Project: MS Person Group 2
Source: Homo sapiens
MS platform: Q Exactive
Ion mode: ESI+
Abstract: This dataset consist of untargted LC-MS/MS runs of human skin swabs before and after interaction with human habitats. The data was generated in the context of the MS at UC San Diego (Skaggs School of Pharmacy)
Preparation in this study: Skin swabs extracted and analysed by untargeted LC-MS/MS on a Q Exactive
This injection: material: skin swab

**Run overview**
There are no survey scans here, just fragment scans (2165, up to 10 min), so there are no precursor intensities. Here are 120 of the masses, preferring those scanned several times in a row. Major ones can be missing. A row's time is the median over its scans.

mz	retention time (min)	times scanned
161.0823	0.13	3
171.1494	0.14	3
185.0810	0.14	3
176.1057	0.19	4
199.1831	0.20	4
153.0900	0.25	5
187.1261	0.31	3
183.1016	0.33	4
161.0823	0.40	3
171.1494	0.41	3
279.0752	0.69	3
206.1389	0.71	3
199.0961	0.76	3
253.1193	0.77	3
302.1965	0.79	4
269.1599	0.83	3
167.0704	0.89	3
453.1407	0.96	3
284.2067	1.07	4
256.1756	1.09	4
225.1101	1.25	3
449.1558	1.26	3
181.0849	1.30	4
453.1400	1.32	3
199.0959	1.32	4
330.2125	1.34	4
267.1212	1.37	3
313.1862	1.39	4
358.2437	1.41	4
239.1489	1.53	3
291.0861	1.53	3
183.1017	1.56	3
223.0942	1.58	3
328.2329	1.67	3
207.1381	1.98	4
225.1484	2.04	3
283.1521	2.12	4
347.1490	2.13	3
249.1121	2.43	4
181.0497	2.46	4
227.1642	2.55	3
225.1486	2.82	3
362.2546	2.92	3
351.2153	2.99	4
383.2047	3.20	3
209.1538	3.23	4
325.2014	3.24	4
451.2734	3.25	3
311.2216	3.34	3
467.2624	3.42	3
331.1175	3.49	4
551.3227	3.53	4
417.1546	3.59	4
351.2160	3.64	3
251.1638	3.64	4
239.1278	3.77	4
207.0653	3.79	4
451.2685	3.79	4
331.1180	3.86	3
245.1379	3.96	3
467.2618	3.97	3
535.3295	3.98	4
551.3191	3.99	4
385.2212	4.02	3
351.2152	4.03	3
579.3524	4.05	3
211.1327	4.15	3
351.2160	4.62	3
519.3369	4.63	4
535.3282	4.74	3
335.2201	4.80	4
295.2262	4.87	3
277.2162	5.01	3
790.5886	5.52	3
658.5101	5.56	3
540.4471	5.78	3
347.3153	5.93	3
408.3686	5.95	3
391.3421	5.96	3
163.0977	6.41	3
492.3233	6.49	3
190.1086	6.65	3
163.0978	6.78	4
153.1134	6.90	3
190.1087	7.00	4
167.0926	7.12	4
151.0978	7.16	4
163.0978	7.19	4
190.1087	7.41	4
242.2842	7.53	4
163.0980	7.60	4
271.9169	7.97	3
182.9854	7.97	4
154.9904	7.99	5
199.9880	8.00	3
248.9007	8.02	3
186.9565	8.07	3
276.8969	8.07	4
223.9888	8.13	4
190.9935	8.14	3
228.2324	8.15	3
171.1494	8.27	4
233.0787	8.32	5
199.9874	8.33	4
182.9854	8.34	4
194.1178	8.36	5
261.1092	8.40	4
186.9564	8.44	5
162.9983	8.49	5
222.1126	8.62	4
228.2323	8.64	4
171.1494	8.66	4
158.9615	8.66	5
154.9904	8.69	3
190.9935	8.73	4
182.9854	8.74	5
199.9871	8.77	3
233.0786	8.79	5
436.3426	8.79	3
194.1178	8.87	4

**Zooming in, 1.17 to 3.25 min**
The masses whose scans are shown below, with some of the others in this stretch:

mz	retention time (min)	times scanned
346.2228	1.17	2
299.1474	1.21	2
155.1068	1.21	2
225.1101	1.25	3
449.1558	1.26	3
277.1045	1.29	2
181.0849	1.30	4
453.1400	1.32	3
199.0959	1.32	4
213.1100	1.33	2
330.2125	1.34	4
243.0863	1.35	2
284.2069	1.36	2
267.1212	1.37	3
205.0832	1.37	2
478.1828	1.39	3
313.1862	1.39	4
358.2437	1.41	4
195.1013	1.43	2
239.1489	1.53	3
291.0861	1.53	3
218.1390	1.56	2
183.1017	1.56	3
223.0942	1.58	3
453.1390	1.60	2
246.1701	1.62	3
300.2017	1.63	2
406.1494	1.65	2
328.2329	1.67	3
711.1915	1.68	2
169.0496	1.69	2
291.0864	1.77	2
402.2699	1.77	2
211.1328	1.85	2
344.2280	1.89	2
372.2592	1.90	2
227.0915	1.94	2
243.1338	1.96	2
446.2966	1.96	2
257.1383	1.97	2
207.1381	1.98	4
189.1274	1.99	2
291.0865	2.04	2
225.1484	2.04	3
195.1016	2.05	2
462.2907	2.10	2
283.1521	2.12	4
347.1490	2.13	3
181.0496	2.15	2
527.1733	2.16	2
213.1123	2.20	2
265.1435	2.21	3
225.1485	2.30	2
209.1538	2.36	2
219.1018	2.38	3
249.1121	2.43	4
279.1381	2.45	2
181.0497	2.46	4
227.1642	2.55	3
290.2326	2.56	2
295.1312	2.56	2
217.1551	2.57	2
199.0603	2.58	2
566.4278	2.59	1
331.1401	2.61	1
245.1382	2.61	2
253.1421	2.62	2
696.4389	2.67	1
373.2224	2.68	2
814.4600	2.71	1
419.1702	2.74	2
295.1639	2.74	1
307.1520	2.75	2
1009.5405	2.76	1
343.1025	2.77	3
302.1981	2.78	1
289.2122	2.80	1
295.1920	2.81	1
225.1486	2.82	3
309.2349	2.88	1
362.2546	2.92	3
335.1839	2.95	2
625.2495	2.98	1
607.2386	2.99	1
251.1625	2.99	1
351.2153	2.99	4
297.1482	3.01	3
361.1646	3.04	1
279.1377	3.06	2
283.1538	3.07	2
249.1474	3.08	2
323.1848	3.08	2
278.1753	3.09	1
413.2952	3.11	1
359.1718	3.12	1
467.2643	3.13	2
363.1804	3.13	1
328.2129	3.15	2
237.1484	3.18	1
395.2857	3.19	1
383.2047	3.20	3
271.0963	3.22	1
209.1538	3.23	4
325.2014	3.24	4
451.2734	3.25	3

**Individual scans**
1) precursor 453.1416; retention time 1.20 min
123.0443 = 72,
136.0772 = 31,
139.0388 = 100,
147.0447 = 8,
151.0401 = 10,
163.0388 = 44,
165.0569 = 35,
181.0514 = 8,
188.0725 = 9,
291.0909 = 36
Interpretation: Likely formula C21H24O11 ([M+H]+, ion C21H25O11+). Confidence 0.96. Class: Flavonoids.
Possible structures for C21H24O11 [M+H]+ (probability): Catechin 7-O-glucopyranoside, OCC1OC(Oc2cc(O)c3c(c2)OC(c2ccc(O)c(O)c2)C(O)C3)C(O)C(O)C1O, p=50% | Catechin-5-O-glucoside, OCC1OC(Oc2cc(O)cc3c2CC(O)C(c2ccc(O)c(O)c2)O3)C(O)C(O)C1O, p=17% | Catechin 4'-O-glucopyranoside, OCC1OC(Oc2ccc(C3Oc4cc(O)cc(O)c4CC3O)cc2O)C(O)C(O)C1O, p=7% | Catechin 3'-glucoside, OCC1OC(Oc2cc(C3Oc4cc(O)cc(O)c4CC3O)ccc2O)C(O)C(O)C1O, p=5% | other, p=21%
Annotated peaks: 163.0388 = C9H7O3+ | 151.0401 = C8H7O3+ | 147.0447 = C9H7O2+ | 139.0388 = C7H7O3+ | 123.0443 = C7H7O2+

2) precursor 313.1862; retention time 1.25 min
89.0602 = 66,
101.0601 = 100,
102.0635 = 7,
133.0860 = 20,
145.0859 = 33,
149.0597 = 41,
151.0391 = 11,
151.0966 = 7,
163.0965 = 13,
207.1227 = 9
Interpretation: Likely formula C13H28O8 ([M+H]+, ion C13H29O8+). Confidence 0.99. Class: Glycerolipids.
Annotated peaks: 207.1227 = C9H19O5+ | 163.0965 = C7H15O4+ | 151.0966 = C6H15O4+ | 151.0391 = C8H7O3+ | 149.0597 = C9H9O2+ | 145.0859 = C7H13O3+ | 133.0860 = C6H13O3+ | 101.0601 = C5H9O2+ | 89.0602 = C4H9O2+

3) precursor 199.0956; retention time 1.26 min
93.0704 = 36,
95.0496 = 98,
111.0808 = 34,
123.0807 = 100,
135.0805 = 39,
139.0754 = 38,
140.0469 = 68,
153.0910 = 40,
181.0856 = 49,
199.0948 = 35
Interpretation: Likely formula C10H14O4 ([M+H]+, ion C10H15O4+). Confidence 0.93.
Annotated peaks: 199.0948 = C10H15O4+ precursor | 181.0856 = C10H13O3+ (loss of H2O) | 153.0910 = C9H13O2+ (loss of CH2O2) | 140.0469 = C7H8O3+• | 139.0754 = C8H11O2+ (loss of C2H4O2) | 135.0805 = C9H11O+ (loss of CH2O2 + H2O) | 111.0808 = C7H11O+ (loss of C3H4O3) | 95.0496 = C6H7O+ | 93.0704 = C7H9+

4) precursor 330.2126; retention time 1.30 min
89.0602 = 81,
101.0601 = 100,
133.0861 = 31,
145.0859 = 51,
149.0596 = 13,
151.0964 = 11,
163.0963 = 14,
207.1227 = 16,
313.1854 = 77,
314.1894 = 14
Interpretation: Elutes with scan 2, and together they fit one molecule, C13H28O8, as [M+H]+ there and [M+NH4]+ here. The ion is then C13H32NO8+.
Possible structures for C13H28O8 [M+NH4]+ (probability): OCCOCCOCCOCC(O)COCCOCCO (in silico), p=7% | OCCOCCOCCOCCOCC(O)COCCO (in silico), p=4% | pentaerythritol ethoxylate (3/4 EO/OH), OCCOCC(COCCO)(COCCO)COCCO, p=3% | other, p=86%
Annotated peaks: 313.1854 = C13H29O8+ (loss of NH3) | 163.0963 = C7H15O4+ | 151.0964 = C6H15O4+ | 149.0596 = C9H9O2+ | 145.0859 = C7H13O3+ | 133.0861 = C6H13O3+ | 101.0601 = C5H9O2+ | 89.0602 = C4H9O2+

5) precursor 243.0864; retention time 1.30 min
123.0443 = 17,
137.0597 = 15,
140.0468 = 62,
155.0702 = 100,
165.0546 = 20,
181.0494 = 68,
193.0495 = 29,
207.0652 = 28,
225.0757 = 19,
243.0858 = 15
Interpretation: Likely formula C11H14O6 ([M+H]+, ion C11H15O6+). Confidence 0.99. Class: Organooxygen compounds.
Possible structures for C11H14O6 [M+H]+ (probability): 2,3-dihydroxy-1-(4-hydroxy-3,5-dimethoxyphenyl)propan-1-one, COc1cc(C(=O)C(O)CO)cc(OC)c1O, p=48% | methyl 2-hydroxy-2-(4-hydroxy-3,5-dimethoxyphenyl)acetate, COC(=O)C(O)c1cc(OC)c(O)c(OC)c1, p=4% | other, p=48%
Annotated peaks: 243.0858 = C11H15O6+ precursor | 225.0757 = C11H13O5+ (loss of H2O) | 207.0652 = C11H11O4+ (loss of 2 H2O) | 193.0495 = C10H9O4+ | 181.0494 = C9H9O4+ (loss of C2H6O2) | 165.0546 = C9H9O3+ (loss of C2H6O3) | 155.0702 = C8H11O3+ (loss of C3H4O3) | 140.0468 = C7H8O3+• | 137.0597 = C8H9O2+ | 123.0443 = C7H7O2+

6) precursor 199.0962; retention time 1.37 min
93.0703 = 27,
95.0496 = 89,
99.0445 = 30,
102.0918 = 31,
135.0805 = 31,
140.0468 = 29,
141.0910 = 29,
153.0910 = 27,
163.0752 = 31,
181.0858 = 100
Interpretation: Likely formula C10H14O4 ([M+H]+, ion C10H15O4+). Confidence 0.94.
Annotated peaks: 181.0858 = C10H13O3+ (loss of H2O) | 163.0752 = C10H11O2+ (loss of 2 H2O) | 153.0910 = C9H13O2+ (loss of CH2O2) | 141.0910 = C8H13O2+ (loss of C2H2O2) | 140.0468 = C7H8O3+• | 135.0805 = C9H11O+ (loss of CH2O2 + H2O) | 99.0445 = C5H7O2+ | 95.0496 = C6H7O+ | 93.0703 = C7H9+

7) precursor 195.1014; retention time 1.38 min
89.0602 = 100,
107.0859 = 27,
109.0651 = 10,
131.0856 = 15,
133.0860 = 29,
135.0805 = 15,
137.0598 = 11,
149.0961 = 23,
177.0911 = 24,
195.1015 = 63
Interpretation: Composition C11H15O3+; not identified further. Confidence 1.00.
Annotated peaks: 195.1015 = C11H15O3+ precursor | 177.0911 = C11H13O2+ (loss of H2O) | 149.0961 = C10H13O+ (loss of CH2O2) | 137.0598 = C8H9O2+ (loss of C3H6O) | 135.0805 = C9H11O+ (loss of C2H4O2) | 131.0856 = C10H11+ (loss of CH2O2 + H2O) | 109.0651 = C7H9O+ (loss of C4H6O2) | 107.0859 = C8H11+ (loss of C3H4O3)

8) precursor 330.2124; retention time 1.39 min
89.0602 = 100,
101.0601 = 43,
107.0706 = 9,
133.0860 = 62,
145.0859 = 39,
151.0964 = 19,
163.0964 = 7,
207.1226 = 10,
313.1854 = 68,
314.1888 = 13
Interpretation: Comes out with scan 2, and the two masses fit one molecule, C13H28O8, as [M+H]+ there and [M+NH4]+ here. The ion is then C13H32NO8+.
Possible structures for C13H28O8 [M+NH4]+ (probability): OCCOCCOCCOCC(O)COCCOCCO (in silico), p=7% | OCCOCCOCCOCCOCC(O)COCCO (in silico), p=4% | pentaerythritol ethoxylate (3/4 EO/OH), OCCOCC(COCCO)(COCCO)COCCO, p=3% | other, p=86%
Annotated peaks: 313.1854 = C13H29O8+ (loss of NH3) | 163.0964 = C7H15O4+ | 151.0964 = C6H15O4+ | 145.0859 = C7H13O3+ | 133.0860 = C6H13O3+ | 107.0706 = C4H11O3+ | 101.0601 = C5H9O2+ | 89.0602 = C4H9O2+

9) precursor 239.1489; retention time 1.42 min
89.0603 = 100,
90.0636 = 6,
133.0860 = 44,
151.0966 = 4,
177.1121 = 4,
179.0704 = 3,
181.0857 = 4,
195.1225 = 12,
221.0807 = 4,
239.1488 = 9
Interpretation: Composition C10H23O6+; not identified further. Confidence 1.00. Class: Organooxygen compounds. May be an in-source fragment.
Annotated peaks: 239.1488 = C10H23O6+ precursor | 195.1225 = C8H19O5+ (loss of C2H4O) | 177.1121 = C8H17O4+ (loss of C2H6O2) | 133.0860 = C6H13O3+ | 89.0603 = C4H9O2+

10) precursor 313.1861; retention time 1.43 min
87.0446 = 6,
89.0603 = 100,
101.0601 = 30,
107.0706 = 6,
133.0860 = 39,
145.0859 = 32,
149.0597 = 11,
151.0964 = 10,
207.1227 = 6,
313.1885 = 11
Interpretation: Likely formula C13H28O8 ([M+H]+, ion C13H29O8+). Confidence 1.00. Class: Glycerolipids.
Annotated peaks: 313.1885 = C13H29O8+ precursor | 207.1227 = C9H19O5+ | 151.0964 = C6H15O4+ | 149.0597 = C9H9O2+ | 145.0859 = C7H13O3+ | 133.0860 = C6H13O3+ | 107.0706 = C4H11O3+ | 101.0601 = C5H9O2+ | 89.0603 = C4H9O2+ | 87.0446 = C4H7O2+

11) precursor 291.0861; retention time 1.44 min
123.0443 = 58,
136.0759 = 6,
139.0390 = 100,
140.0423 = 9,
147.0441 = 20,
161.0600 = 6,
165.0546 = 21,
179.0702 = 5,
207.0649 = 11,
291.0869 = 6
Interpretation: Level 2: epicatechin | C15H14O6 | [M+H]+ | c1cc(C2Oc3cc(O)cc(O)c3CC2O)cc(O)c1O Ambiguous: 3`,4,4`,5,7-Pentahydroxyflavan (Oc1cc(O)c2c(c1)OC(c1ccc(O)c(O)c1)CC2O) fits too. Class: Phenylpropanoids and polyketides > Flavonoids.
Annotated peaks: 291.0869 = C15H15O6+ precursor | 207.0649 = C11H11O4+ (loss of C4H4O2) | 179.0702 = C10H11O3+ | 165.0546 = C9H9O3+ | 161.0600 = C10H9O2+ | 147.0441 = C9H7O2+ | 139.0390 = C7H7O3+ | 123.0443 = C7H7O2+

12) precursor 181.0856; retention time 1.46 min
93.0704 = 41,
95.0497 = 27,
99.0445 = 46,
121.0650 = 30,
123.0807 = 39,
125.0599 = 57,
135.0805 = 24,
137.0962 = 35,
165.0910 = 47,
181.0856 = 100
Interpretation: This mass peaks at the same time as that of scan 3, and the two masses fit one molecule, C10H14O4, as [M+H]+ there and [M+H-H2O]+ here. So this ion is probably C10H13O3+.
Annotated peaks: 181.0856 = C10H13O3+ precursor | 137.0962 = C9H13O+ (loss of CO2) | 135.0805 = C9H11O+ (loss of CH2O2) | 125.0599 = C7H9O2+ (loss of C3H4O) | 121.0650 = C8H9O+ (loss of C2H4O2) | 99.0445 = C5H7O2+ (loss of C5H6O) | 95.0497 = C6H7O+ (loss of C4H6O2) | 93.0704 = C7H9+ (loss of C3H4O3)

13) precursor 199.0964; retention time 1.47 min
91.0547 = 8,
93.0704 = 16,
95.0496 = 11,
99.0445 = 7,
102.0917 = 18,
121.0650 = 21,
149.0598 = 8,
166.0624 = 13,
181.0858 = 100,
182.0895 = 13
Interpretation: Composition C10H15O4+; not identified further. Confidence 1.00.
Annotated peaks: 181.0858 = C10H13O3+ (loss of H2O) | 166.0624 = C9H10O3+• | 149.0598 = C9H9O2+ | 121.0650 = C8H9O+ (loss of C2H6O3) | 99.0445 = C5H7O2+ | 95.0496 = C6H7O+ | 93.0704 = C7H9+ | 91.0547 = C7H7+

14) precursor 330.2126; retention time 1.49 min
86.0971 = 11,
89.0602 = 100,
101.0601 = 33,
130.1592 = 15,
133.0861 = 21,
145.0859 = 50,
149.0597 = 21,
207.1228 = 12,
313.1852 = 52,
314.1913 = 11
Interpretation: This mass peaks at the same time as that of scan 2, and together they fit one molecule, C13H28O8, as [M+H]+ there and [M+NH4]+ here. That would make the ion C13H32NO8+.
Possible structures for C13H28O8 [M+NH4]+ (probability): OCCOCCOCCOCC(O)COCCOCCO (in silico), p=7% | OCCOCCOCCOCCOCC(O)COCCO (in silico), p=4% | pentaerythritol ethoxylate (3/4 EO/OH), OCCOCC(COCCO)(COCCO)COCCO, p=3% | other, p=86%
Annotated peaks: 313.1852 = C13H29O8+ (loss of NH3) | 149.0597 = C9H9O2+ | 145.0859 = C7H13O3+ | 133.0861 = C6H13O3+ | 101.0601 = C5H9O2+ | 89.0602 = C4H9O2+

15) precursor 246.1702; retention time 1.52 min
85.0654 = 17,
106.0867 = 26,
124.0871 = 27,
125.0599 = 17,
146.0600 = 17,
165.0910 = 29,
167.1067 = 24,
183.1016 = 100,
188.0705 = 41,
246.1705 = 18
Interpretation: Composition C12H24NO4+; not identified further. Confidence 0.96.
Annotated peaks: 246.1705 = C12H24NO4+ precursor | 183.1016 = C10H15O3+ | 167.1067 = C10H15O2+ | 165.0910 = C10H13O2+ | 125.0599 = C7H9O2+ | 85.0654 = C5H9O+

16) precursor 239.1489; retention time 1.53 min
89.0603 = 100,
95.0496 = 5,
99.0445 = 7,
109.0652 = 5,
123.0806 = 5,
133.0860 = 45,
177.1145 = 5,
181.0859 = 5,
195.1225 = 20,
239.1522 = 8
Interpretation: Composition C10H23O6+; not identified further. Confidence 1.00. Class: Organooxygen compounds. May be an in-source fragment.
Annotated peaks: 195.1225 = C8H19O5+ (loss of C2H4O) | 133.0860 = C6H13O3+ | 109.0652 = C7H9O+ | 99.0445 = C5H7O2+ | 95.0496 = C6H7O+ | 89.0603 = C4H9O2+

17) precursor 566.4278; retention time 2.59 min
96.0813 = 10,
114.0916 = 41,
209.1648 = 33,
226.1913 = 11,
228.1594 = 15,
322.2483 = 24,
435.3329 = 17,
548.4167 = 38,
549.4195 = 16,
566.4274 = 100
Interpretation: [M+H]+ of C30H55N5O5; best candidate, uncertain: O=C1CCCCCNC(=O)CCCCCNC(=O)CCCCCNC(=O)CCCCCNC(=O)CCCCCN1. Confidence 0.56.
Possible structures for C30H55N5O5 [M+H]+ (probability): O=C1CCCCCNC(=O)CCCCCNC(=O)CCCCCNC(=O)CCCCCNC(=O)CCCCCN1, p=56% | other, p=44%
Annotated peaks: 566.4274 = C30H56N5O5+ precursor | 548.4167 = C30H54N5O4+ (loss of H2O) | 435.3329 = C24H43N4O3+ | 322.2483 = C18H32N3O2+ | 228.1594 = C12H22NO3+ | 226.1913 = C12H24N3O+ | 209.1648 = C12H21N2O+ | 114.0916 = C6H12NO+ | 96.0813 = C6H10N+

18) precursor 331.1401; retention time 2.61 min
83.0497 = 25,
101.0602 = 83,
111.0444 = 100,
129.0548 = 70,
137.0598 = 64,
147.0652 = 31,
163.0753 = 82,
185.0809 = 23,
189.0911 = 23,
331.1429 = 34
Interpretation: Likely formula C15H22O8 ([M+H]+, ion C15H23O8+). Confidence 0.75.
Annotated peaks: 331.1429 = C15H23O8+ precursor | 189.0911 = C12H13O2+ | 185.0809 = C9H13O4+ | 163.0753 = C10H11O2+ | 147.0652 = C6H11O4+ | 137.0598 = C8H9O2+ | 129.0548 = C6H9O3+ | 111.0444 = C6H7O2+ | 101.0602 = C5H9O2+ | 83.0497 = C5H7O+

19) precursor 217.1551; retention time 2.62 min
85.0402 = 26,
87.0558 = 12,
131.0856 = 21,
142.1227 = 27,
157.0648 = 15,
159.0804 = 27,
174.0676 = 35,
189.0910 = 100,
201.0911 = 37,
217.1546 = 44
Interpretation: Ion formula probably C10H21N2O3+. This scan alone may not settle the call. Much of the strong signal is not assigned to this ion.

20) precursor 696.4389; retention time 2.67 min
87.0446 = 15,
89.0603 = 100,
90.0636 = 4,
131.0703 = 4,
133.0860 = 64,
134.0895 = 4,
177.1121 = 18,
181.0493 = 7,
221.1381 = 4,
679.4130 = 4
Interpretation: [M+NH4]+ of C30H62O16, probably HO-PEG15-OH, OCCOCCOCCOCCOCCOCCOCCOCCOCCOCCOCCOCCOCCOCCOCCO. Confidence 0.88. Class: Organooxygen compounds.
Possible structures for C30H62O16 [M+NH4]+ (probability): HO-PEG15-OH, OCCOCCOCCOCCOCCOCCOCCOCCOCCOCCOCCOCCOCCOCCOCCO, p=88% | other, p=12%
Annotated peaks: 181.0493 = C9H9O4+ | 177.1121 = C8H17O4+ (*CCOCCOCCOCCO) | 133.0860 = C6H13O3+ (*CCOCCOCCO) | 89.0603 = C4H9O2+ (*CCOCCO) | 87.0446 = C4H7O2+

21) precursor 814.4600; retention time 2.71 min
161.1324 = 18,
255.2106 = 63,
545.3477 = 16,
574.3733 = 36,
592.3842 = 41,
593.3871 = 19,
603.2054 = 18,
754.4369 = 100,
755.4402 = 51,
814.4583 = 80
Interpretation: Likely formula C41H67NO15 ([M+H]+, ion C41H68NO15+). Confidence 0.72.
Annotated peaks: 814.4583 = C41H68NO15+ precursor | 754.4369 = C39H64NO13+ (loss of C2H4O2) | 592.3842 = C33H54NO8+ | 574.3733 = C33H52NO7+ | 545.3477 = C32H49O7+ | 255.2106 = C19H27+ | 161.1324 = C12H17+

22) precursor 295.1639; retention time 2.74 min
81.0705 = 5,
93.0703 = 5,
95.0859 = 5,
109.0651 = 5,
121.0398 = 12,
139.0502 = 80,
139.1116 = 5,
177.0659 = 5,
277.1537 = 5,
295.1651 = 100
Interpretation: Likely formula C15H22N2O4 ([M+H]+, ion C15H23N2O4+). Confidence 0.75.
Annotated peaks: 295.1651 = C15H23N2O4+ precursor | 177.0659 = C9H9N2O2+ | 139.1116 = C9H15O+ | 139.0502 = C6H7N2O2+ | 121.0398 = C6H5N2O+ | 109.0651 = C7H9O+ | 95.0859 = C7H11+ | 93.0703 = C7H9+ | 81.0705 = C6H9+

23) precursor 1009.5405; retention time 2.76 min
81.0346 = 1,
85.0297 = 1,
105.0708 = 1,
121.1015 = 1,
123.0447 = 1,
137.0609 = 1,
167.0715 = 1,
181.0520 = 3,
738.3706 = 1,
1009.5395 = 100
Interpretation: Low-mass fragments fit 123.0447 C7H7O2+, 121.1015 C9H13+. Formula: undetermined. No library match.

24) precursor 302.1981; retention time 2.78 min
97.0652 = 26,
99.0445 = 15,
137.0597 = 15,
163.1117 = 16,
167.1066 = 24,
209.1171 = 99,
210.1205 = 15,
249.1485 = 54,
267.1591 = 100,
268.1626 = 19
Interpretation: Low-mass fragments fit 99.0445 C5H7O2+, 97.0652 C6H9O+. Formula: undetermined. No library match.

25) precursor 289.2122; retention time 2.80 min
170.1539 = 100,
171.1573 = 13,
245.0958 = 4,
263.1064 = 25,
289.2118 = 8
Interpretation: [M+H]+ of C14H28N2O4; best candidate, uncertain: 2-[2-hydroxyethyl-[2-(octanoylamino)ethyl]amino]acetic acid, CCCCCCCC(=O)NCCN(CCO)CC(=O)O. Confidence 0.64.
Possible structures for C14H28N2O4 [M+H]+ (probability): 2-[2-hydroxyethyl-[2-(octanoylamino)ethyl]amino]acetic acid, CCCCCCCC(=O)NCCN(CCO)CC(=O)O, p=64% | other, p=36%
Annotated peaks: 289.2118 = C14H29N2O4+ precursor | 170.1539 = C10H20NO+

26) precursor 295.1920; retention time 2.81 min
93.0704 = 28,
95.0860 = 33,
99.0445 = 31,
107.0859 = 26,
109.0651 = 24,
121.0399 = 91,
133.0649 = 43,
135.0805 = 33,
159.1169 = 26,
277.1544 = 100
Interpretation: Likely formula C17H26O4 ([M+H]+, ion C17H27O4+). Confidence 0.74.
Annotated peaks: 159.1169 = C12H15+ | 135.0805 = C9H11O+ | 133.0649 = C9H9O+ | 109.0651 = C7H9O+ | 107.0859 = C8H11+ | 99.0445 = C5H7O2+ | 95.0860 = C7H11+ | 93.0704 = C7H9+

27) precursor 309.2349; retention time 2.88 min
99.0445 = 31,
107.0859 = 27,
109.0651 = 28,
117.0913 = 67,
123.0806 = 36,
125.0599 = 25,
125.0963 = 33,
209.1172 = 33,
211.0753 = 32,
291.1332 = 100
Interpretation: Low-mass fragments fit 109.0651 C7H9O+, 107.0859 C8H11+, 99.0445 C5H7O2+. Formula: undetermined. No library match.

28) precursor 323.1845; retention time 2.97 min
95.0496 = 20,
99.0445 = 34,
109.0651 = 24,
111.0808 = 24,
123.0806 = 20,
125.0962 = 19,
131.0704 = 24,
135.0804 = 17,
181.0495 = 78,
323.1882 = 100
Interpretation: Low-mass fragments fit 135.0804 C9H11O+, 131.0704 C6H11O3+, 111.0808 C7H11O+, 109.0651 C7H9O+, 99.0445 C5H7O2+, 95.0496 C6H7O+. Candidate ion formulas, none certain: C18H27O5+, score 0.37. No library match.

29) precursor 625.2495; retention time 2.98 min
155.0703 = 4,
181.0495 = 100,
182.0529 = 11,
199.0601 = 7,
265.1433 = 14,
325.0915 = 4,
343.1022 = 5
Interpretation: [M+H]+ of C30H40O14; a weak lead is COc1cc(C(=O)OCC2OC(OC3CC4(C)COC(C)(C3)C4(O)C=CC(C)=CC(=O)O)C(O)C(O)C2O)cc(OC)c1O or something close to it. Confidence 0.64. Class: Tannins.
Annotated peaks: 343.1022 = C15H19O9+ | 265.1433 = C15H21O4+ | 199.0601 = C9H11O5+ | 181.0495 = C9H9O4+ | 155.0703 = C8H11O3+

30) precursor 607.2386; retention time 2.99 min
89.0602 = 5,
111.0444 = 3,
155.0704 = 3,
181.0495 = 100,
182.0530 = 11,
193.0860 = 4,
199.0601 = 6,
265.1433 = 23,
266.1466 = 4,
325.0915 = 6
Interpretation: Likely formula C30H38O13 ([M+H]+, ion C30H39O13+). Confidence 0.90.
Annotated peaks: 325.0915 = C15H17O8+ | 265.1433 = C15H21O4+ | 199.0601 = C9H11O5+ | 193.0860 = C11H13O3+ | 181.0495 = C9H9O4+ | 89.0602 = C4H9O2+

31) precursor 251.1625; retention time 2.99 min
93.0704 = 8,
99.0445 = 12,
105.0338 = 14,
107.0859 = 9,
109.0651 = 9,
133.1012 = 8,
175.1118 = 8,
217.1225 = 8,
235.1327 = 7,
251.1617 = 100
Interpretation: Ion formula probably C13H24NaO3+. Confidence 0.58.
Annotated peaks: 251.1617 = C13H24NaO3+ precursor | 133.1012 = C10H13+ | 109.0651 = C7H9O+ | 107.0859 = C8H11+ | 99.0445 = C5H7O2+ | 93.0704 = C7H9+

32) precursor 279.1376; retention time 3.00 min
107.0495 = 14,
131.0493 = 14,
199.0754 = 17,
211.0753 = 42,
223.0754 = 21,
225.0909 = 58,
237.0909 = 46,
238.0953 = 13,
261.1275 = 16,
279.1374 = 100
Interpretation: Likely formula C19H18O2 ([M+H]+, ion C19H19O2+). Confidence 0.89.
Possible structures for C19H18O2 [M+H]+ (probability): Oc1ccc2cc1-c1cc(ccc1O)CCC=CC=CC2, p=18% | Oc1ccc2cc1Oc1ccc(cc1)CCC=CC=CC2, p=8% | other, p=74%
Annotated peaks: 279.1374 = C19H19O2+ precursor | 261.1275 = C19H17O+ (loss of H2O) | 237.0909 = C16H13O2+ (loss of C3H6) | 225.0909 = C15H13O2+ (loss of C4H6) | 223.0754 = C15H11O2+ (loss of C4H8) | 211.0753 = C14H11O2+ (loss of C5H8) | 199.0754 = C13H11O2+ (loss of C6H8) | 131.0493 = C9H7O+ | 107.0495 = C7H7O+

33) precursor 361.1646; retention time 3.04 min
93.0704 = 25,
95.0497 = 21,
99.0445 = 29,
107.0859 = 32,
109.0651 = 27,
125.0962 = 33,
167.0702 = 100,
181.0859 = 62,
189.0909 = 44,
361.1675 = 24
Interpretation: Possibly a dimer of the ion at 181.0859. Candidate ion formulas, none certain: C20H25O6+, score 0.88. Under C20H25O6+: fragments: 189.0909 C12H13O2+, 181.0859 C10H13O3+, 167.0702 C9H11O3+, 109.0651 C7H9O+, 107.0859 C8H11+, 99.0445 C5H7O2+, 95.0497 C6H7O+, 93.0704 C7H9+. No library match.

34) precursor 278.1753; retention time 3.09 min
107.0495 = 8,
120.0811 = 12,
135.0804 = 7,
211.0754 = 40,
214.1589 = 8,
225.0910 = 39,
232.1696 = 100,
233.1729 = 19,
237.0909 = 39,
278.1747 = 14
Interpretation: Likely formula C16H23NO3 ([M+H]+, ion C16H24NO3+). Much of the strong signal is not assigned to this ion.

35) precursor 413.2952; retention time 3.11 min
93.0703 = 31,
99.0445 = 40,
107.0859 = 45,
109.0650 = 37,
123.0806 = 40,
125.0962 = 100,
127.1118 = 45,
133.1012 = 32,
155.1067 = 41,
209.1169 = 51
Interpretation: Low-mass fragments fit 155.1067 C9H15O2+, 133.1012 C10H13+, 127.1118 C8H15O+, 109.0650 C7H9O+, 107.0859 C8H11+, 99.0445 C5H7O2+, 93.0703 C7H9+. Formula: undetermined. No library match.

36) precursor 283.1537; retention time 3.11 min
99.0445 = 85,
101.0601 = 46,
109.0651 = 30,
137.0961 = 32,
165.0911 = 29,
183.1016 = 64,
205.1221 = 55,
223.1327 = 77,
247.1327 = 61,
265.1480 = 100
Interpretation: Likely formula C15H22O5 ([M+H]+, ion C15H23O5+). Confidence 0.94.
Possible structures for C15H22O5 [M+H]+ (probability): artemisinin, CC1CCC2C(C)C(=O)OC3OC4(C)CCC1C32OO4, p=34% | CC1CCC2C(C)(C=O)OC3OC4(C)CCC1C32OO4, p=13% | CC1CCC2CC(=O)OC3(C)OC4(C)CCC1C23OO4, p=10% | CC1COC2OC3(C)CCC4C(C)C(=O)CC1C24OO3, p=10% | 2,5,8,11,14-Pentadecanepentone, CC(=O)CCC(=O)CCC(=O)CCC(=O)CCC(C)=O, p=3% | other, p=30%
Annotated peaks: 247.1327 = C15H19O3+ (loss of 2 H2O) | 223.1327 = C13H19O3+ (loss of C2H4O2) | 205.1221 = C13H17O2+ (loss of C2H6O3) | 183.1016 = C10H15O3+ | 165.0911 = C10H13O2+ | 137.0961 = C9H13O+ | 109.0651 = C7H9O+ | 101.0601 = C5H9O2+ | 99.0445 = C5H7O2+

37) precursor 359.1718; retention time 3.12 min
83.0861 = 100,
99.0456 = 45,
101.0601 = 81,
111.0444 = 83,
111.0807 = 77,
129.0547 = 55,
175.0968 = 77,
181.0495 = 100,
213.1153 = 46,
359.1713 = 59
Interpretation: Ion formula probably C17H27O8+. This scan alone may not settle the call. Confidence 0.71.
Annotated peaks: 359.1713 = C17H27O8+ precursor | 181.0495 = C9H9O4+ | 175.0968 = C8H15O4+ | 129.0547 = C6H9O3+ | 111.0807 = C7H11O+ | 111.0444 = C6H7O2+ | 101.0601 = C5H9O2+ | 83.0861 = C6H11+

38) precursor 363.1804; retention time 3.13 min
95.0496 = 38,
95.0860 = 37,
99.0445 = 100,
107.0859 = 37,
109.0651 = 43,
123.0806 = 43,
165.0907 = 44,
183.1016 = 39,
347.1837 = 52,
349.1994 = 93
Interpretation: Ion formula probably C20H27O6+. Confidence 0.75.
Annotated peaks: 183.1016 = C10H15O3+ | 165.0907 = C10H13O2+ | 109.0651 = C7H9O+ | 107.0859 = C8H11+ | 99.0445 = C5H7O2+ | 95.0860 = C7H11+ | 95.0496 = C6H7O+

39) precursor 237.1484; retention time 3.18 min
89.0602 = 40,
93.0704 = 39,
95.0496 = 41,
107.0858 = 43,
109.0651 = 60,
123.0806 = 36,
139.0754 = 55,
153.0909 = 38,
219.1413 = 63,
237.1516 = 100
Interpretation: Low-mass fragments fit 109.0651 C7H9O+, 107.0858 C8H11+, 95.0496 C6H7O+, 93.0704 C7H9+, 89.0602 C4H9O2+. Often a marker: 89.0602 (polyethylene glycol unit); isomers are possible. Formula: undetermined. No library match.

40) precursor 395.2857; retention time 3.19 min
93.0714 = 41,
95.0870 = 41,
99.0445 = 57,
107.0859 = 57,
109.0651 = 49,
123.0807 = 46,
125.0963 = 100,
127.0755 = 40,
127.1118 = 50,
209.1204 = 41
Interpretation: Low-mass fragments fit 127.1118 C8H15O+, 127.0755 C7H11O2+, 109.0651 C7H9O+, 107.0859 C8H11+, 99.0445 C5H7O2+. Formula: undetermined. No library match.

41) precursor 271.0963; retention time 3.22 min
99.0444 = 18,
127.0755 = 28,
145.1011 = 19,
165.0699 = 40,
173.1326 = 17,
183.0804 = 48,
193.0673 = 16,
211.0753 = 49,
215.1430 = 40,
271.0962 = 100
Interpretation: Likely formula C16H14O4 ([M+H]+, ion C16H15O4+). Confidence 0.86.
Possible structures for C16H14O4 [M+H]+ (probability): COc1cc(C=Cc2ccc(O)c(C=O)c2)ccc1O, p=12% | COc1cc(C=Cc2ccc(O)cc2)cc(C=O)c1O (in silico), p=5% | other, p=83%
Annotated peaks: 271.0962 = C16H15O4+ precursor | 211.0753 = C14H11O2+ (loss of C2H4O2) | 183.0804 = C13H11O+ (loss of C3H4O3) | 165.0699 = C13H9+ | 99.0444 = C5H7O2+

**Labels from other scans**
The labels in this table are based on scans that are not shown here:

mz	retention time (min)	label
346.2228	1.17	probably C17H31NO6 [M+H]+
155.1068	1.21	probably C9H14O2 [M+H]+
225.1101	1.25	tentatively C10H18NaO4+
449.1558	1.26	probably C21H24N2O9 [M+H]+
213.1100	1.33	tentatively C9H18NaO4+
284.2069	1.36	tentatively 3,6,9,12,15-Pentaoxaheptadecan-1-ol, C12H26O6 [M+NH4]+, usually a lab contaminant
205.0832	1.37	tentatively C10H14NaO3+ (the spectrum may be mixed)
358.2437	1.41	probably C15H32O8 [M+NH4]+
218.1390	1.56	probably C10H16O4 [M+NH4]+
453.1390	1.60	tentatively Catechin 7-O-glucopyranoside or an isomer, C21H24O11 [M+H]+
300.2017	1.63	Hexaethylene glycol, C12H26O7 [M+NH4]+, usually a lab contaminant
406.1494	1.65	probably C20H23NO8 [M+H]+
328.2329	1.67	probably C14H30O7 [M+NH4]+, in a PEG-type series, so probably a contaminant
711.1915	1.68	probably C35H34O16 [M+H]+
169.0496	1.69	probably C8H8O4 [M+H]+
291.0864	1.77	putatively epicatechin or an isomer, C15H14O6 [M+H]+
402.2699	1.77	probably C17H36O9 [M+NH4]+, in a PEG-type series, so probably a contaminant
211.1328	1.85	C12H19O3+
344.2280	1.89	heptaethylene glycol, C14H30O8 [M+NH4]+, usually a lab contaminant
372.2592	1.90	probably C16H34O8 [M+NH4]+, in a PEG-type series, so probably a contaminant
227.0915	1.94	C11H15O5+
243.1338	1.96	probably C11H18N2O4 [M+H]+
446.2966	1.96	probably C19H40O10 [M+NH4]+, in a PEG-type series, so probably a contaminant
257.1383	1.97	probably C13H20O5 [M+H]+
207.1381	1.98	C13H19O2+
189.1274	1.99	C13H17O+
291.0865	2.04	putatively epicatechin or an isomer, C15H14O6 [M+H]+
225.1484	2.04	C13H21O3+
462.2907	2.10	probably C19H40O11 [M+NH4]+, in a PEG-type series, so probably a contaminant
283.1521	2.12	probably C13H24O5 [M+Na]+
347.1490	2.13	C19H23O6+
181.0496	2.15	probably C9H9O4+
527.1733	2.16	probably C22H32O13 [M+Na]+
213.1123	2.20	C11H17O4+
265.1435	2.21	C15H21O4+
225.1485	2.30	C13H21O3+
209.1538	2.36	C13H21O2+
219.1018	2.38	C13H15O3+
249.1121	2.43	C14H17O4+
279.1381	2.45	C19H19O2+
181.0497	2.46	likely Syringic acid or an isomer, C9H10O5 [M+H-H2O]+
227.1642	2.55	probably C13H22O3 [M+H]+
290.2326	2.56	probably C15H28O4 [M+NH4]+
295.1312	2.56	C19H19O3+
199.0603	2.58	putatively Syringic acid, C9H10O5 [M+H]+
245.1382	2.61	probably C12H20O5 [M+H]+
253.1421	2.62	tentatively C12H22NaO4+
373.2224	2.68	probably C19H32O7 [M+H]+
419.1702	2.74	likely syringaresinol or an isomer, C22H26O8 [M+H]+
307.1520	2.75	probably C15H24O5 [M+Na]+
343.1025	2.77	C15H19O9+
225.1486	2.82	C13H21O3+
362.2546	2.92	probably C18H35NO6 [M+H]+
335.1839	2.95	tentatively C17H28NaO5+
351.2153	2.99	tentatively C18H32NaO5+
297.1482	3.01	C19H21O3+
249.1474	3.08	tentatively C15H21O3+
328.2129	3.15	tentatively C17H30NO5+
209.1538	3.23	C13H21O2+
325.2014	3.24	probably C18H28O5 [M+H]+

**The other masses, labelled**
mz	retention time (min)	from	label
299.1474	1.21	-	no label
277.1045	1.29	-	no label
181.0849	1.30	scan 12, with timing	probably [M+H-H2O]+ of the molecule that gives 199.0959 (C10H14O4)
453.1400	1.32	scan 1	probably C21H24O11 [M+H]+
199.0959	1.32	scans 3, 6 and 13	probably C10H14O4 [M+H]+
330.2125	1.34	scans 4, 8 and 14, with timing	probably [M+NH4]+ of the molecule that gives 313.1862 (C13H28O8)
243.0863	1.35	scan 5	probably C11H14O6 [M+H]+
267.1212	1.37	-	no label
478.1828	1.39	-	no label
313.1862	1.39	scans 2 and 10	probably C13H28O8 [M+H]+
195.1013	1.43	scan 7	C11H15O3+
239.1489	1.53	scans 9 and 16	C10H23O6+, in a PEG-type series, so probably a contaminant
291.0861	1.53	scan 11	putatively epicatechin or an isomer, C15H14O6 [M+H]+
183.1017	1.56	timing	probably [M+H-H2O]+ of the molecule that gives 218.1390 (C10H16O4)
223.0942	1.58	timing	probably [M+Na]+ of the molecule that gives 218.1390 (C10H16O4)
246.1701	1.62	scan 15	C12H24NO4+
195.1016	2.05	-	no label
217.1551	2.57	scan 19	tentatively C10H21N2O3+ (the spectrum may be mixed)
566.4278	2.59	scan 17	tentatively O=C1CCCCCNC(=O)CCCCCNC(=O)CCCCCNC(=O)CCCCCNC(=O)CCCCCN1, C30H55N5O5 [M+H]+, usually a lab contaminant
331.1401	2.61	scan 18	probably C15H22O8 [M+H]+
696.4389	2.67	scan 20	likely HO-PEG15-OH, C30H62O16 [M+NH4]+, usually a lab contaminant
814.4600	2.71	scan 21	probably C41H67NO15 [M+H]+
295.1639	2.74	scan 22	probably C15H22N2O4 [M+H]+
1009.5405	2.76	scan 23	no label
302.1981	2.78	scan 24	no label
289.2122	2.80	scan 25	tentatively 2-[2-hydroxyethyl-[2-(octanoylamino)ethyl]amino]acetic acid, C14H28N2O4 [M+H]+, usually a lab contaminant
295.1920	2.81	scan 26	probably C17H26O4 [M+H]+
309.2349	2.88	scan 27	no label
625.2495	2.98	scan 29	tentatively COc1cc(C(=O)OCC2OC(OC3CC4(C)COC(C)(C3)C4(O)C=CC(C)=CC(=O)O)C(O)C(O)C2O)cc(OC)c1O or an isomer, C30H40O14 [M+H]+
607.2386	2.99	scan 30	probably C30H38O13 [M+H]+
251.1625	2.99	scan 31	tentatively C13H24NaO3+
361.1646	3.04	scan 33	no label
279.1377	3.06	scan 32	probably C19H18O2 [M+H]+
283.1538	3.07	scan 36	probably C15H22O5 [M+H]+
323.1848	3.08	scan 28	no label
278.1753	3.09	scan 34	probably C16H23NO3 [M+H]+ (the spectrum may be mixed)
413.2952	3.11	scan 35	no label
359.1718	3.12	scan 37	tentatively C17H27O8+
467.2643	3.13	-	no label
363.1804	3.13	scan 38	tentatively C20H27O6+
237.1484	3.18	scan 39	no label
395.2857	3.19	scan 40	no label
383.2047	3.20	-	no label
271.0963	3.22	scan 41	probably C16H14O4 [M+H]+
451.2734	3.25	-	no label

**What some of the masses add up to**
- At 1.32 min, 2 masses probably come from one molecule, C10H14O4: 199.0959 [M+H]+ and 181.0849 [M+H-H2O]+.
- At 1.39 min, 2 masses probably come from one molecule, C13H28O8: 313.1862 [M+H]+ and 330.2125 [M+NH4]+.
- At 1.56 min, 3 masses probably come from one molecule, C10H16O4: 218.1390 [M+NH4]+, 223.0942 [M+Na]+ and 183.1017 [M+H-H2O]+.